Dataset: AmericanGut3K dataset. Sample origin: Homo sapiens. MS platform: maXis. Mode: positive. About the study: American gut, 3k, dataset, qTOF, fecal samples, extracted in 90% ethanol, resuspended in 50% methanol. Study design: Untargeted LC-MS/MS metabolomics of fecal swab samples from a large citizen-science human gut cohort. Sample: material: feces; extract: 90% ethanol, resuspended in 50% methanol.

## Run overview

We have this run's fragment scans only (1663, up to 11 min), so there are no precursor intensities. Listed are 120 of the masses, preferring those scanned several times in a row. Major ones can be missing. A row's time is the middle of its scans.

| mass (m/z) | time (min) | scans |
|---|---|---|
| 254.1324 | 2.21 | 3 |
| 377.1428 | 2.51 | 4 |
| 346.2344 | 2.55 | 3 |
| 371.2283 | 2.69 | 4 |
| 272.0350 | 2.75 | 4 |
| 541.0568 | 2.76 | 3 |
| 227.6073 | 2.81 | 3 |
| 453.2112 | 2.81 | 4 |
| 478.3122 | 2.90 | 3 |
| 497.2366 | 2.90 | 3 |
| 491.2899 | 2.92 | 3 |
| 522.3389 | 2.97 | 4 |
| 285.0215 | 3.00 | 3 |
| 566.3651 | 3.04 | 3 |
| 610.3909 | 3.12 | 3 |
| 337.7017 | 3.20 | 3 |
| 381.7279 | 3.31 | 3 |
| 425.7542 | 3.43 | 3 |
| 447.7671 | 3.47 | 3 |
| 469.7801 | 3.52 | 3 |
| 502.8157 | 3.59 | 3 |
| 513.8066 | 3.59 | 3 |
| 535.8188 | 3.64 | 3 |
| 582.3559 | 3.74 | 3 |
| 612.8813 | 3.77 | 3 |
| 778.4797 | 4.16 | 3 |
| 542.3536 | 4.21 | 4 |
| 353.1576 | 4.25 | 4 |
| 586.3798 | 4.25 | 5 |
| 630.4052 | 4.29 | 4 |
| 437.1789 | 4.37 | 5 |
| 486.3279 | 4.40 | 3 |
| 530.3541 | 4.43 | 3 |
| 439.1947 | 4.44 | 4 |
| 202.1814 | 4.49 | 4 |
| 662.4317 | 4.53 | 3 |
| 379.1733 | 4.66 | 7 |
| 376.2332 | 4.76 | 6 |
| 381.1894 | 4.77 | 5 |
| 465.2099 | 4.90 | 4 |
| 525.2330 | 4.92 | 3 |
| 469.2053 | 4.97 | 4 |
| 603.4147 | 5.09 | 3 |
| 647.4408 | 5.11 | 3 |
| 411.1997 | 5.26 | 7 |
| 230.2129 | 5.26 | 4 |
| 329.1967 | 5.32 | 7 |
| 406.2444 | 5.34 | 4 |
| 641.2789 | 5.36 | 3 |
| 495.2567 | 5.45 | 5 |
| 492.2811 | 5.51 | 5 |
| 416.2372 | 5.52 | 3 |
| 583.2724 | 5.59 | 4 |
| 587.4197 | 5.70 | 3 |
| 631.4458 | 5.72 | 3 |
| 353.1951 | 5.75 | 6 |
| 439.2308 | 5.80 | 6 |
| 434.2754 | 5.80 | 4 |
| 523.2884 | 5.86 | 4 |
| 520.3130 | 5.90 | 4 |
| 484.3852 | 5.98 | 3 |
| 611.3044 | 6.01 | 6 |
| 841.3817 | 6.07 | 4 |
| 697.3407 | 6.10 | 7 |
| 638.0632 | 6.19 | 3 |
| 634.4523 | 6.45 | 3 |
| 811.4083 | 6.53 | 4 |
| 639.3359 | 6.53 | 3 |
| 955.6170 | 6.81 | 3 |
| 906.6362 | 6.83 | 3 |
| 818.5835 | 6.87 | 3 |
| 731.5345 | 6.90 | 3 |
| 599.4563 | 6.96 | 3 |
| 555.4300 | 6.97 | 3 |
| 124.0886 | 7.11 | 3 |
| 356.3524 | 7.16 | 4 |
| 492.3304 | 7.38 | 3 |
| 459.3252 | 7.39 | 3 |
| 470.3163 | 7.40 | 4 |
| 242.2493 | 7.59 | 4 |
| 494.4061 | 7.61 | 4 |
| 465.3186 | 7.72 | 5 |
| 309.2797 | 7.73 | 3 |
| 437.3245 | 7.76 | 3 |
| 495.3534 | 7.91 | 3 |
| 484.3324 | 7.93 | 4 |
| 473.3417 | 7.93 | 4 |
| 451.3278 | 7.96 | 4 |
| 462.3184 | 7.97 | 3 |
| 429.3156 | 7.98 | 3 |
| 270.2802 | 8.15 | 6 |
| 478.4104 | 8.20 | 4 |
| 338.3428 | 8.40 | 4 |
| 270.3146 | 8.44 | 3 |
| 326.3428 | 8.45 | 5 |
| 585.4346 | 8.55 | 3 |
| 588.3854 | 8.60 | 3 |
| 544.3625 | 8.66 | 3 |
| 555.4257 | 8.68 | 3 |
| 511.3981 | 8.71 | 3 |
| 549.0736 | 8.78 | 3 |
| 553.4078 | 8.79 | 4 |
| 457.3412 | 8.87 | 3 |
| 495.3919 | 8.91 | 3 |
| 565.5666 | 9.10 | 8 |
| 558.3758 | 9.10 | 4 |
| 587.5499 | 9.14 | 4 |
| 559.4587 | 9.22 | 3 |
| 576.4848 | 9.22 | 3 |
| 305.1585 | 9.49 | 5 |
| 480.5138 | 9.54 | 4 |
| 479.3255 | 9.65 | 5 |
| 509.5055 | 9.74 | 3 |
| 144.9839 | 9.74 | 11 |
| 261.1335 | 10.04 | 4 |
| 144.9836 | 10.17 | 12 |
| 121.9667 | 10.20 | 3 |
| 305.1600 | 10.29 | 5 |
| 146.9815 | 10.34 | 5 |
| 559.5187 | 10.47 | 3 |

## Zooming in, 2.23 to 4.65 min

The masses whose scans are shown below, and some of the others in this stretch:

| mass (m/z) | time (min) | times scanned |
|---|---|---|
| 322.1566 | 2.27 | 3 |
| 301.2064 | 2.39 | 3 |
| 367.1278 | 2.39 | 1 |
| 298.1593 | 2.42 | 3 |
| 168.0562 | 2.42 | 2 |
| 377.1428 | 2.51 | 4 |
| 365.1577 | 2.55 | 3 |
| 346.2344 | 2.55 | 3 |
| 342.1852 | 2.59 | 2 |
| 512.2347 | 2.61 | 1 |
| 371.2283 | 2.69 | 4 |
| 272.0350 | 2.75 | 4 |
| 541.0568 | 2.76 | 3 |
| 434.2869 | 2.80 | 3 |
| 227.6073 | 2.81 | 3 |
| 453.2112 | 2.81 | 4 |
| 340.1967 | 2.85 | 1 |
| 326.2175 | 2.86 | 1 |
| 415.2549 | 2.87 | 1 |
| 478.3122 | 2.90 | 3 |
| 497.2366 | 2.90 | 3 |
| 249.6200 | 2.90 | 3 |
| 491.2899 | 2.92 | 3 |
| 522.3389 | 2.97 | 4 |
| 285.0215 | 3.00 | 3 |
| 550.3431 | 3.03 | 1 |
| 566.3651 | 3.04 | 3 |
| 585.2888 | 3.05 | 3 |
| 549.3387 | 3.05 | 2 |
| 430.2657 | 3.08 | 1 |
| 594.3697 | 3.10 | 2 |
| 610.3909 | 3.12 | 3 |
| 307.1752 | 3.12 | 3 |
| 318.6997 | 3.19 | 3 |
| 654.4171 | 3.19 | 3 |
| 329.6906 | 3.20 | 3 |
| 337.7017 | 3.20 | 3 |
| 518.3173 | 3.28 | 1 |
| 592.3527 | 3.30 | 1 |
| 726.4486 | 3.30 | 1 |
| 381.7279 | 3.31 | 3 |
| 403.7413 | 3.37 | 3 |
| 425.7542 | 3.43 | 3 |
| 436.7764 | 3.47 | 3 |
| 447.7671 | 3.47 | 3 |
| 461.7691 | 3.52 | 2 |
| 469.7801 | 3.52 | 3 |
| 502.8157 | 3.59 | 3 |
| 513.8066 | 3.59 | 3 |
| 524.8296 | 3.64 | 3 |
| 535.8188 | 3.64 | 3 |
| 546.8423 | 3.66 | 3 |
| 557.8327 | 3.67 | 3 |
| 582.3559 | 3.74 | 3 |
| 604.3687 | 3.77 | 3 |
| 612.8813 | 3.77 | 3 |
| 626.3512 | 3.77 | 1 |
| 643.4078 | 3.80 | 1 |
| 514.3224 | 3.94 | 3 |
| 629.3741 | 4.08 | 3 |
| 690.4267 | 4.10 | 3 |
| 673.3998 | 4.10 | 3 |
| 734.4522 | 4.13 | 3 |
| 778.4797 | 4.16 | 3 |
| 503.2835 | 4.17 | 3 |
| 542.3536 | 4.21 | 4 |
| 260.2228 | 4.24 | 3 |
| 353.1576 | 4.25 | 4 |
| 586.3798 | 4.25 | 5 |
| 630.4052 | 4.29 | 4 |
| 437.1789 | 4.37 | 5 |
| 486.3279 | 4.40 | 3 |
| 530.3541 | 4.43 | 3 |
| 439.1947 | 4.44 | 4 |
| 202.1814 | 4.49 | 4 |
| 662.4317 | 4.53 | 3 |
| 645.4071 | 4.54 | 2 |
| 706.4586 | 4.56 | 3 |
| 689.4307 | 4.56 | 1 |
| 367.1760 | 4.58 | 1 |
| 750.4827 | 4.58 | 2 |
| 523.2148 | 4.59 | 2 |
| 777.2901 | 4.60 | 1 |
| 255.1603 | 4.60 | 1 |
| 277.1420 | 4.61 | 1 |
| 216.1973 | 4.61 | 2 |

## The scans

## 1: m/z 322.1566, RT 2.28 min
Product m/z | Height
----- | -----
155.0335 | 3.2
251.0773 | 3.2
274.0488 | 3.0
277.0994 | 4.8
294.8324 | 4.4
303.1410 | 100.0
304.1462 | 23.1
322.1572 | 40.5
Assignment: Tentative composition C19H20N3O2+. This scan alone may not settle the call.

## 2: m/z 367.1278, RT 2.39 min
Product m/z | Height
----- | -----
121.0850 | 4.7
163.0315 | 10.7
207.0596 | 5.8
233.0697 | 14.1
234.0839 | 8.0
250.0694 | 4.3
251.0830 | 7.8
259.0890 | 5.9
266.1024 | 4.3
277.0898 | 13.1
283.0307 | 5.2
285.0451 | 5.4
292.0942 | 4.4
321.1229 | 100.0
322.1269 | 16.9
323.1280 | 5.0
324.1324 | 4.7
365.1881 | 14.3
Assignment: Tentative composition C20H19N2O5+. This scan alone may not settle the call. Confidence 0.78.
Peak assignments: 321.1229: C19H17N2O3+ (loss of CH2O2) | 250.0694: C12H12NO5+ | 233.0697: C15H9N2O+

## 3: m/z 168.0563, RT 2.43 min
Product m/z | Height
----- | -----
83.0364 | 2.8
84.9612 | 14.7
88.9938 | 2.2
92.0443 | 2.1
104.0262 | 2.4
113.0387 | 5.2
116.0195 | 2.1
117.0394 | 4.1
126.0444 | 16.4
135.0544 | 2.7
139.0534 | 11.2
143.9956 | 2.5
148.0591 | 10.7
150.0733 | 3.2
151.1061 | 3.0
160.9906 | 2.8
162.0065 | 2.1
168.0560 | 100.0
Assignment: Losses from the precursor: C2H2O to 126.0444. By mass alone: 113.0387 C9H5+.

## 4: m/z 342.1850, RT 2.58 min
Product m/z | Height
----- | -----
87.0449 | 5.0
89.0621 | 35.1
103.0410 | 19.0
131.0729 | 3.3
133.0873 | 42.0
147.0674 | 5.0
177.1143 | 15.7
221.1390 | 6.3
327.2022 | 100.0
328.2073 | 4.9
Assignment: Reads as magnesium adduct ion (MgC18H28N3S+). Confidence 0.64.

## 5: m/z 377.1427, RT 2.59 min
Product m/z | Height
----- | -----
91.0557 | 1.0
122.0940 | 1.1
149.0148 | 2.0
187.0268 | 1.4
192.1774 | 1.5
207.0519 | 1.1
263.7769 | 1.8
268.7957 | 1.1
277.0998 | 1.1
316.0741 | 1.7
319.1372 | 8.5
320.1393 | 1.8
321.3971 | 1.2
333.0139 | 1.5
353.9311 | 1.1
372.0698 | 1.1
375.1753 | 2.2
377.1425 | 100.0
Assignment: Tentative composition C17H21N4O6+. This scan alone may not settle the call.

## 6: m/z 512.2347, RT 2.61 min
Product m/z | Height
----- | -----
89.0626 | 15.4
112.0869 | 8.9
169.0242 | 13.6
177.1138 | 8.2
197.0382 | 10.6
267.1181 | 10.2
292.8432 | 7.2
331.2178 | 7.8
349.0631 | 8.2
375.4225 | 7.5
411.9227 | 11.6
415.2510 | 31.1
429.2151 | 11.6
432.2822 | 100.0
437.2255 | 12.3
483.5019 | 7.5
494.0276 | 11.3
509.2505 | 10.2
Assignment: Tentative composition C18H42NO13S+. This scan alone may not settle the call.

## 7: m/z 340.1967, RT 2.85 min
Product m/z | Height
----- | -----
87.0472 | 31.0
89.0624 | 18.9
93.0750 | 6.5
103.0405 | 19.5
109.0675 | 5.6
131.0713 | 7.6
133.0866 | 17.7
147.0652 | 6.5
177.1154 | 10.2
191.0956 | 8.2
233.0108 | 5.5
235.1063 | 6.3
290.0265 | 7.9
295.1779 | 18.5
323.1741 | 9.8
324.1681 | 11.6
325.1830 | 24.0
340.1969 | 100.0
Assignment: Tentative composition C14H30NO8+.

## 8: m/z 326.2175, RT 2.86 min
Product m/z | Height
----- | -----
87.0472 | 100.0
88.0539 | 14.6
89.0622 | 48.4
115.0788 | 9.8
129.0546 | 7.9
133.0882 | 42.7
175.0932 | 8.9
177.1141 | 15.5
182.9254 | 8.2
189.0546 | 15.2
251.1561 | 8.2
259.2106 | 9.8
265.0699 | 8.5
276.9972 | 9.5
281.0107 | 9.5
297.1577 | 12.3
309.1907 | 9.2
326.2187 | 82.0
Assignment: Tentative composition C14H32NO7+. This scan alone may not settle the call. Some main peaks are unassigned, so the spectrum may be mixed.

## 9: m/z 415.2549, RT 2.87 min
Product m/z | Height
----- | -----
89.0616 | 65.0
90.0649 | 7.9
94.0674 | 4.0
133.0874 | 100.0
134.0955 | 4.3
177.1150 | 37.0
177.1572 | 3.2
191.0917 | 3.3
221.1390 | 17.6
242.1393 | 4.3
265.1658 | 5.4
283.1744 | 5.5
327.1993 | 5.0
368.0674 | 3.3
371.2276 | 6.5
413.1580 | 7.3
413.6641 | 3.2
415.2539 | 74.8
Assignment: Tentative composition C18H39O10+. This scan alone may not settle the call. Some main peaks are unassigned, so the spectrum may be mixed.

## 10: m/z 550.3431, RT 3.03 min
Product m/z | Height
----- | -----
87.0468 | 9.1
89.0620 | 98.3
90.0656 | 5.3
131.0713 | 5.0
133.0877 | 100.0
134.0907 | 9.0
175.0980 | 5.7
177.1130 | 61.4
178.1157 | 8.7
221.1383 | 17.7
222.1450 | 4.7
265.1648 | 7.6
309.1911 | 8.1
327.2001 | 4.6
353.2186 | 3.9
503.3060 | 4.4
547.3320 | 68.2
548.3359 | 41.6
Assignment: The ion is C23H52NO13+. This scan alone may not settle the call. Some main peaks are unassigned, so the spectrum may be mixed.

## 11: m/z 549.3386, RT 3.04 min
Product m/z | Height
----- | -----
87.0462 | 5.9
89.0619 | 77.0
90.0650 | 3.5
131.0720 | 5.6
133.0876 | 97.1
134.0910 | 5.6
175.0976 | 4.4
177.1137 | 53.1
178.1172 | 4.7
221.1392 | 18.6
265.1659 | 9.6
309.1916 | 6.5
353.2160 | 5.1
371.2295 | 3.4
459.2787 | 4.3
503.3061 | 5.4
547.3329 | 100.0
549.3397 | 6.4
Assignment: Tentative composition C24H51O13+. The selected precursor is its M+2 isotope peak.

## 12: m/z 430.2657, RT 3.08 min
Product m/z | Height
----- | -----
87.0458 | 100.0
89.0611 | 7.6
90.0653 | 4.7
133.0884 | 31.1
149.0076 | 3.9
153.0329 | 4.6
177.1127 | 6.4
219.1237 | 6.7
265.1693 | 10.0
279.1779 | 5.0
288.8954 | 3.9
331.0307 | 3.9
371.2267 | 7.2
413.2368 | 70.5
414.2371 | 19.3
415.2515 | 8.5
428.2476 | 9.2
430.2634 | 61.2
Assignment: The ion is C18H40NO10+.

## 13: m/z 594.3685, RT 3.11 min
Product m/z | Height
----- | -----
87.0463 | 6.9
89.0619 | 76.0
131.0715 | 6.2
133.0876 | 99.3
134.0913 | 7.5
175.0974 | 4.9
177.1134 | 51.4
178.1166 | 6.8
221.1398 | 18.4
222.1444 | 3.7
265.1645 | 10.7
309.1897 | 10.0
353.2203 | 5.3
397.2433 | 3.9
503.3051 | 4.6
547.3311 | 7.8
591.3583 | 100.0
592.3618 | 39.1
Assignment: Tentative composition C25H56NO14+. Some main peaks are unassigned, so the spectrum may be mixed.

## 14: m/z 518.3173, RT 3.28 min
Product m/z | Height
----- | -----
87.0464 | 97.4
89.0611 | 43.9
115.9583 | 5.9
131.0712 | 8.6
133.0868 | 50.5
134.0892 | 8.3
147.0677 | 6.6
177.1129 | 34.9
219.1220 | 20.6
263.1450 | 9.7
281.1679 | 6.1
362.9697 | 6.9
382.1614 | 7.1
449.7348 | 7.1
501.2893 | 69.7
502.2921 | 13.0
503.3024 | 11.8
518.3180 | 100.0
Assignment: Tentative composition C22H48NO12+. This scan alone may not settle the call.

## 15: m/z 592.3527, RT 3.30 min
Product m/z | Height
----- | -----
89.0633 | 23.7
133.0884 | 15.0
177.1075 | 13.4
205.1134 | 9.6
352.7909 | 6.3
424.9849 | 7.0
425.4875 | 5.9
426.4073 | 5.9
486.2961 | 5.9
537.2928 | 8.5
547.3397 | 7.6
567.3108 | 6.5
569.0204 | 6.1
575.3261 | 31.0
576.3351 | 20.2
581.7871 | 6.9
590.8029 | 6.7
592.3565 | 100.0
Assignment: Tentative composition C25H54NO14+. This scan alone may not settle the call.

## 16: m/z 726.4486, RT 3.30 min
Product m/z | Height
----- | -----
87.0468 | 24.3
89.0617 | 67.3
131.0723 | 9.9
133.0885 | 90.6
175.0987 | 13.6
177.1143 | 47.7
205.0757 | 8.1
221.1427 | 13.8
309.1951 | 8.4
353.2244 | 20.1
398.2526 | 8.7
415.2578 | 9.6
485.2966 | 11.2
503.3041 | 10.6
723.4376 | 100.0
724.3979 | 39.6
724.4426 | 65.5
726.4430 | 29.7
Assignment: Tentative composition C31H68NO17+. This scan alone may not settle the call. Some main peaks are unassigned, so the spectrum may be mixed.

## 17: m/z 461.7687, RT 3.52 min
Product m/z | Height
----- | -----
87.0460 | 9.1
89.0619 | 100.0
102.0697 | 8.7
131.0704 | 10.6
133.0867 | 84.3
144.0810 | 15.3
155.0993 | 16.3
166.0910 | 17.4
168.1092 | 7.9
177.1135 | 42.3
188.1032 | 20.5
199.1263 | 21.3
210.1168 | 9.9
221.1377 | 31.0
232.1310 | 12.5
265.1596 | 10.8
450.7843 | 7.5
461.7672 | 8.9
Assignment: By mass alone: 144.0810 C10H10N+, 131.0704 C6H11O3+.

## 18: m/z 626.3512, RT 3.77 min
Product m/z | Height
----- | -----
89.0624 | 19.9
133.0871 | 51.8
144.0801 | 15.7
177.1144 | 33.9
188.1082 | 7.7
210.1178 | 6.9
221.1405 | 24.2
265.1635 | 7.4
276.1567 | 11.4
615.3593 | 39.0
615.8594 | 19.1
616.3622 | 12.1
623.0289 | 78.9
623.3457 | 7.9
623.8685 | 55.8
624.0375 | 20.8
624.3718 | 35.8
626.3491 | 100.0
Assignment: Tentative composition C30H53NNaO11+. Another ion of the same compound would help confirm this. Some main peaks are unassigned, so the spectrum may be mixed.

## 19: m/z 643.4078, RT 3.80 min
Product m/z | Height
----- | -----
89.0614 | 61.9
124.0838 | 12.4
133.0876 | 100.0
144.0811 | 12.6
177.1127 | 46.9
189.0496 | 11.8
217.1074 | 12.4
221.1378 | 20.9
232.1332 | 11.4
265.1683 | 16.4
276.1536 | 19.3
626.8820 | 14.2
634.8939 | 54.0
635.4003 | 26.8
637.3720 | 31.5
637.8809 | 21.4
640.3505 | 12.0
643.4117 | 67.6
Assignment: By mass alone: 144.0811 C10H10N+.

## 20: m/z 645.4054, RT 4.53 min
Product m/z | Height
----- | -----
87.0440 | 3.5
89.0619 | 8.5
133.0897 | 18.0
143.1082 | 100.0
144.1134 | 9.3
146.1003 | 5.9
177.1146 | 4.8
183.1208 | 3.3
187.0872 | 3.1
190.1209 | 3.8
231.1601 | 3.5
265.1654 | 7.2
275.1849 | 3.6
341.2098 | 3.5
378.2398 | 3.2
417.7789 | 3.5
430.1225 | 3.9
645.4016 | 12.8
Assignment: The ion is C30H61O14+. This scan alone may not settle the call. Some main peaks are unassigned, so the spectrum may be mixed.

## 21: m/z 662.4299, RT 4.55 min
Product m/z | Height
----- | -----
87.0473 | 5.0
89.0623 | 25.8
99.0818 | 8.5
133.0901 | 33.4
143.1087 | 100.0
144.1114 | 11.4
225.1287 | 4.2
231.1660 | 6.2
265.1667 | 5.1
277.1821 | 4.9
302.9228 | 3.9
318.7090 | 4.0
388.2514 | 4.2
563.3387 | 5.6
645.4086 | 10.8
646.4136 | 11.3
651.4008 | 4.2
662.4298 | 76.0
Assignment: Tentative composition C30H64NO14+. Some main peaks are unassigned, so the spectrum may be mixed.

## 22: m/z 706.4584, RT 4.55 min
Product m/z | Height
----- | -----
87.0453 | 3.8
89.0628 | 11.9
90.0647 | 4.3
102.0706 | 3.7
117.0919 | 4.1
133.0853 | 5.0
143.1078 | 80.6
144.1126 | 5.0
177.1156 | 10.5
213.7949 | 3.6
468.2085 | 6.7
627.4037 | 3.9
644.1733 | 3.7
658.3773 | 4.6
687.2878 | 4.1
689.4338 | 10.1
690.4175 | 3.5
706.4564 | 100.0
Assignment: Tentative composition C32H68NO15+. This scan alone may not settle the call.

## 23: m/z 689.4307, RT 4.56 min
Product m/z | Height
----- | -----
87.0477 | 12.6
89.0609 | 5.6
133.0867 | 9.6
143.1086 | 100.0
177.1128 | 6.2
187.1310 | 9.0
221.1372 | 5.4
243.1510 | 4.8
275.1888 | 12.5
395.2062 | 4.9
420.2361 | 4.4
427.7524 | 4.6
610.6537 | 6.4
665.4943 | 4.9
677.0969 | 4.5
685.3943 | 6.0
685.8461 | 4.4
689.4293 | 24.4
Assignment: Tentative composition C32H65O15+. Another ion of the same compound would help confirm this. Some main peaks are unassigned, so the spectrum may be mixed.

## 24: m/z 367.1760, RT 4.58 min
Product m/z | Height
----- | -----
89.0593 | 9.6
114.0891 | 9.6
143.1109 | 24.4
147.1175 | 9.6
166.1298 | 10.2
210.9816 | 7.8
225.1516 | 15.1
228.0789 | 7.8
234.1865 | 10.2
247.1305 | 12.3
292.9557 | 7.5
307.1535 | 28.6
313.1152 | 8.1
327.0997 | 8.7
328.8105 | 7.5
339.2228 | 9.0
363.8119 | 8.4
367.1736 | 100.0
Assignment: Tentative composition C19H27O7+. This scan alone may not settle the call.

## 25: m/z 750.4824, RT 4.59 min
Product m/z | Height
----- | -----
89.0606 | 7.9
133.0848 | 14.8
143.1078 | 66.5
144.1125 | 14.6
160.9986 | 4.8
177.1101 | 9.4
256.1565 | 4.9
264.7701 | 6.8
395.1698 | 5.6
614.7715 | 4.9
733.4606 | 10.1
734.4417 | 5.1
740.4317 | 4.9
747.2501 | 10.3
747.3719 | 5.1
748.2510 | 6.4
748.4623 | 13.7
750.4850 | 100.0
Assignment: Tentative composition C34H72NO16+. This scan alone may not settle the call.

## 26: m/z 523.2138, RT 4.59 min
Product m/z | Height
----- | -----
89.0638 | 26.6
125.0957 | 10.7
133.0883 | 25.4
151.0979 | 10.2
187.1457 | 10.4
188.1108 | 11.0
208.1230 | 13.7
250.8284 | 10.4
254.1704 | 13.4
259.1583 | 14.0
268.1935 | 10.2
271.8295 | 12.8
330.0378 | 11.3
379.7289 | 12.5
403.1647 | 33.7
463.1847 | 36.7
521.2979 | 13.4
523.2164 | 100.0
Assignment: Tentative composition C24H36NaO11+. This scan alone may not settle the call. Some main peaks are unassigned, so the spectrum may be mixed.

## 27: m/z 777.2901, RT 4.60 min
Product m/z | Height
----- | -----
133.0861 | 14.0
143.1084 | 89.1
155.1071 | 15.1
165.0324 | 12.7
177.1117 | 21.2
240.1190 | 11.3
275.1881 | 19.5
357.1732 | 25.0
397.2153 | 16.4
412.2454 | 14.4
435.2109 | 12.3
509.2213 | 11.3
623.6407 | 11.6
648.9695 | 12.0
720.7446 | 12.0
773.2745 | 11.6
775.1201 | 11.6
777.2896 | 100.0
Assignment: By mass alone: 155.1071 C9H15O2+.

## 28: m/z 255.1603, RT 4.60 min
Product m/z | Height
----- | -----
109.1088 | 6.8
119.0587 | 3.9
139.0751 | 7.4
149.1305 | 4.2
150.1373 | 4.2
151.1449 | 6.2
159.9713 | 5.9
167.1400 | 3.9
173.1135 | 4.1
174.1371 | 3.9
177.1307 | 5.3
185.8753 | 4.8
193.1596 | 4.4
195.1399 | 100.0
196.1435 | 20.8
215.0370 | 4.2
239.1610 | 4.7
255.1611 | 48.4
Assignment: Tentative composition C14H23O4+. This scan alone may not settle the call. Some main peaks are unassigned, so the spectrum may be mixed.

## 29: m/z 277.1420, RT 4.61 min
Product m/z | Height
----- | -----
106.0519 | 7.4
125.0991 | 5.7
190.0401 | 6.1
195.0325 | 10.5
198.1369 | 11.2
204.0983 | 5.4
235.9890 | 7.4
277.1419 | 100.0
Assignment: Tentative composition C14H22NaO4+. Another ion of the same compound would help confirm this.

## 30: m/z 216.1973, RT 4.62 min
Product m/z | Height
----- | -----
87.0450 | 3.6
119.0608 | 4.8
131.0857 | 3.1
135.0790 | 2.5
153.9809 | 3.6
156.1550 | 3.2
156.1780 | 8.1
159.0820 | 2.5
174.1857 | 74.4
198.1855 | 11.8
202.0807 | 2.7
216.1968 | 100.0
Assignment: Ion C12H26NO2+, likely [M+H]+ of C12H25NO2; structure open. This scan alone may not settle the call. Confidence 0.73.
Ranked candidates for C12H25NO2 [M+H]+: 0.11 CC(=O)NCCCCCCCCCCO (in silico) | 0.03 CCCCCCCCN(CCO)C(C)=O (in silico) | 0.86 something else
Peak assignments: 216.1968: precursor | 198.1855: C12H24NO+ (loss of H2O) | 174.1857: C10H24NO+ (loss of C2H2O)

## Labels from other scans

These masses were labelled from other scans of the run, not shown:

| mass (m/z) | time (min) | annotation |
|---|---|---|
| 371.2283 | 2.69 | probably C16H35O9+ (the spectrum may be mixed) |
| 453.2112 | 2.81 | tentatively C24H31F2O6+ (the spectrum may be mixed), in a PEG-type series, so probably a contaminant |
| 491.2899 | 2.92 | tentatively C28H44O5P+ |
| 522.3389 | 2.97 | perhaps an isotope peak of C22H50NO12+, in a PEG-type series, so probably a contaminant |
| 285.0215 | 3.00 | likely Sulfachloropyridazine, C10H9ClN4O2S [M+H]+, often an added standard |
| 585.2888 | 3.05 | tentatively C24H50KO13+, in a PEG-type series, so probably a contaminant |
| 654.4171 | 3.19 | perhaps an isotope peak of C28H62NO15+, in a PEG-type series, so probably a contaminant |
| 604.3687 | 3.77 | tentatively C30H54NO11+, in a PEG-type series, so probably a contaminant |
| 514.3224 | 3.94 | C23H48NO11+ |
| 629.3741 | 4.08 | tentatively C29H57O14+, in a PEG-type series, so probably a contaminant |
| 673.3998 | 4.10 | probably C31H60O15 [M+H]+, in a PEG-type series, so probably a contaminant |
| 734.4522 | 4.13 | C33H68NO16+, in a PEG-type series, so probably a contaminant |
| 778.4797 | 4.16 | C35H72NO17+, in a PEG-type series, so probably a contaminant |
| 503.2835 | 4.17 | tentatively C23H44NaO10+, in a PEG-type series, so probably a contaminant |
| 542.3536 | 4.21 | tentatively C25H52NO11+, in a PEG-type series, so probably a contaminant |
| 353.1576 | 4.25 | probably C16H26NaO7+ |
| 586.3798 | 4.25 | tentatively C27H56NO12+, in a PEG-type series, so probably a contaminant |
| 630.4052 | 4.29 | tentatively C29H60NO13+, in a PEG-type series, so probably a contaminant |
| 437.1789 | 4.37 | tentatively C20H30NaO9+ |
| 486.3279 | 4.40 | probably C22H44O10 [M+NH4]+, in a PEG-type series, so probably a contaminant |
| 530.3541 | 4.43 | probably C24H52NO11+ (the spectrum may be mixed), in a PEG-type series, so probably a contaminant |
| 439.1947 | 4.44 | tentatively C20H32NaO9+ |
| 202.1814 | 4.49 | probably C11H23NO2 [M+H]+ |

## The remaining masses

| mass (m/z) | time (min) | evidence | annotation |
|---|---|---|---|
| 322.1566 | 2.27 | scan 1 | tentatively C19H20N3O2+ |
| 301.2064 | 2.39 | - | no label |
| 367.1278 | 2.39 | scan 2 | tentatively C20H19N2O5+ |
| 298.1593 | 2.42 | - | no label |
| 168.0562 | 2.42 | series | probably an ethoxylated polymer, in a series with steps of C2H4O |
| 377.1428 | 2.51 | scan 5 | tentatively C17H21N4O6+ |
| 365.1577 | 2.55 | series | probably an ethoxylated polymer, in a series with steps of C2H4O |
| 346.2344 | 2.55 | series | probably an ethoxylated polymer, in a series with steps of C2H4O |
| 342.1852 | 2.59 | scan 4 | probably a magnesium adduct ion |
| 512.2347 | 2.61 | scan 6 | tentatively C18H42NO13S+ |
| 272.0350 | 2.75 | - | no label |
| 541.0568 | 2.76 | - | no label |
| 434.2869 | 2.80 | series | probably an ethoxylated polymer, in a series with steps of C2H4O |
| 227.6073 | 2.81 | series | probably an ethoxylated polymer, in a series with steps of C2H4O |
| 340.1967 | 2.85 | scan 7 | tentatively C14H30NO8+ |
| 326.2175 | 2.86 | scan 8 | tentatively C14H32NO7+ (the spectrum may be mixed) |
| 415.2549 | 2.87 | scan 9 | tentatively C18H39O10+ (the spectrum may be mixed) |
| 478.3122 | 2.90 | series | probably an ethoxylated polymer, in a series with steps of C2H4O |
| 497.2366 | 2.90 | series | probably an ethoxylated polymer, in a series with steps of C2H4O |
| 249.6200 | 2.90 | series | probably an ethoxylated polymer, in a series with steps of C2H4O |
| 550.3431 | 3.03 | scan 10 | probably C23H52NO13+ (the spectrum may be mixed) |
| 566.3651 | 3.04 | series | probably an ethoxylated polymer, in a series with steps of C2H4O |
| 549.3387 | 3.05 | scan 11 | perhaps an isotope peak of C24H51O13+ |
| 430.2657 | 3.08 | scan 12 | probably C18H40NO10+ |
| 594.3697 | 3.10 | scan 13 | tentatively C25H56NO14+ (the spectrum may be mixed) |
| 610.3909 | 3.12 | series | probably an ethoxylated polymer, in a series with steps of C2H4O |
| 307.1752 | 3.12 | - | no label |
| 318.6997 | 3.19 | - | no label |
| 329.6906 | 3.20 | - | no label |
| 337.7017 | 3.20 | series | probably an ethoxylated polymer, in a series with steps of C2H4O |
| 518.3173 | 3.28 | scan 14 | tentatively C22H48NO12+ |
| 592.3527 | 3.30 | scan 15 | tentatively C25H54NO14+ |
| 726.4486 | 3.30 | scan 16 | tentatively C31H68NO17+ (the spectrum may be mixed) |
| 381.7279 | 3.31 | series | probably an ethoxylated polymer, in a series with steps of C2H4O |
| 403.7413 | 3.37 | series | probably an ethoxylated polymer, in a series with steps of C2H4O |
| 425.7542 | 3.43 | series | probably an ethoxylated polymer, in a series with steps of C2H4O |
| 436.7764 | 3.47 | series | probably an ethoxylated polymer, in a series with steps of C2H4O |
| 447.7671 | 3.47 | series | probably an ethoxylated polymer, in a series with steps of C2H4O |
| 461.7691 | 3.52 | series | probably an ethoxylated polymer, in a series with steps of C2H4O |
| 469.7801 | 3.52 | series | probably an ethoxylated polymer, in a series with steps of C2H4O |
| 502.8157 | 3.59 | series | probably an ethoxylated polymer, in a series with steps of C2H4O |
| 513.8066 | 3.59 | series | probably an ethoxylated polymer, in a series with steps of C2H4O |
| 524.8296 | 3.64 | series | probably an ethoxylated polymer, in a series with steps of C2H4O |
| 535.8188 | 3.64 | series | probably an ethoxylated polymer, in a series with steps of C2H4O |
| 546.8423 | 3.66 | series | probably an ethoxylated polymer, in a series with steps of C2H4O |
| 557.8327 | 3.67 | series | probably an ethoxylated polymer, in a series with steps of C2H4O |
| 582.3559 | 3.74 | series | probably an ethoxylated polymer, in a series with steps of C2H4O |
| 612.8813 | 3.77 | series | probably an ethoxylated polymer, in a series with steps of C2H4O |
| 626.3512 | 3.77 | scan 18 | tentatively C30H53NNaO11+ (the spectrum may be mixed) |
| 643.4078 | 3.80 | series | probably an ethoxylated polymer, in a series with steps of C2H4O |
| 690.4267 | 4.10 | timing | probably [M+NH4]+ of the molecule that gives 673.3998 (C31H60O15), in a PEG-type series, so probably a contaminant |
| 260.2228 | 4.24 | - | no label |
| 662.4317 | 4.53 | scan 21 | tentatively C30H64NO14+ (the spectrum may be mixed), in a PEG-type series, so probably a contaminant |
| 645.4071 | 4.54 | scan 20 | probably C30H61O14+ (the spectrum may be mixed), in a PEG-type series, so probably a contaminant |
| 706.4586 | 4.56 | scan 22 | tentatively C32H68NO15+, in a PEG-type series, so probably a contaminant |
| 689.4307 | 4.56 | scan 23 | tentatively C32H65O15+ (the spectrum may be mixed), in a PEG-type series, so probably a contaminant |
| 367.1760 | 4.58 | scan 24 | tentatively C19H27O7+ |
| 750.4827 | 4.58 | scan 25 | tentatively C34H72NO16+, in a PEG-type series, so probably a contaminant |
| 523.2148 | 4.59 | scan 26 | tentatively C24H36NaO11+ (the spectrum may be mixed) |
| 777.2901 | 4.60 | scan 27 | no label |
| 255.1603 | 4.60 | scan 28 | tentatively C14H23O4+ (the spectrum may be mixed) |
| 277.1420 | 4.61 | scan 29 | tentatively C14H22NaO4+ |
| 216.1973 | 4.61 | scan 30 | probably C12H25NO2 [M+H]+ |

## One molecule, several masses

- At 4.10 min, 2 masses probably come from one molecule, C31H60O15, in a PEG-type series, so probably a contaminant: 673.3998 [M+H]+ and 690.4267 [M+NH4]+.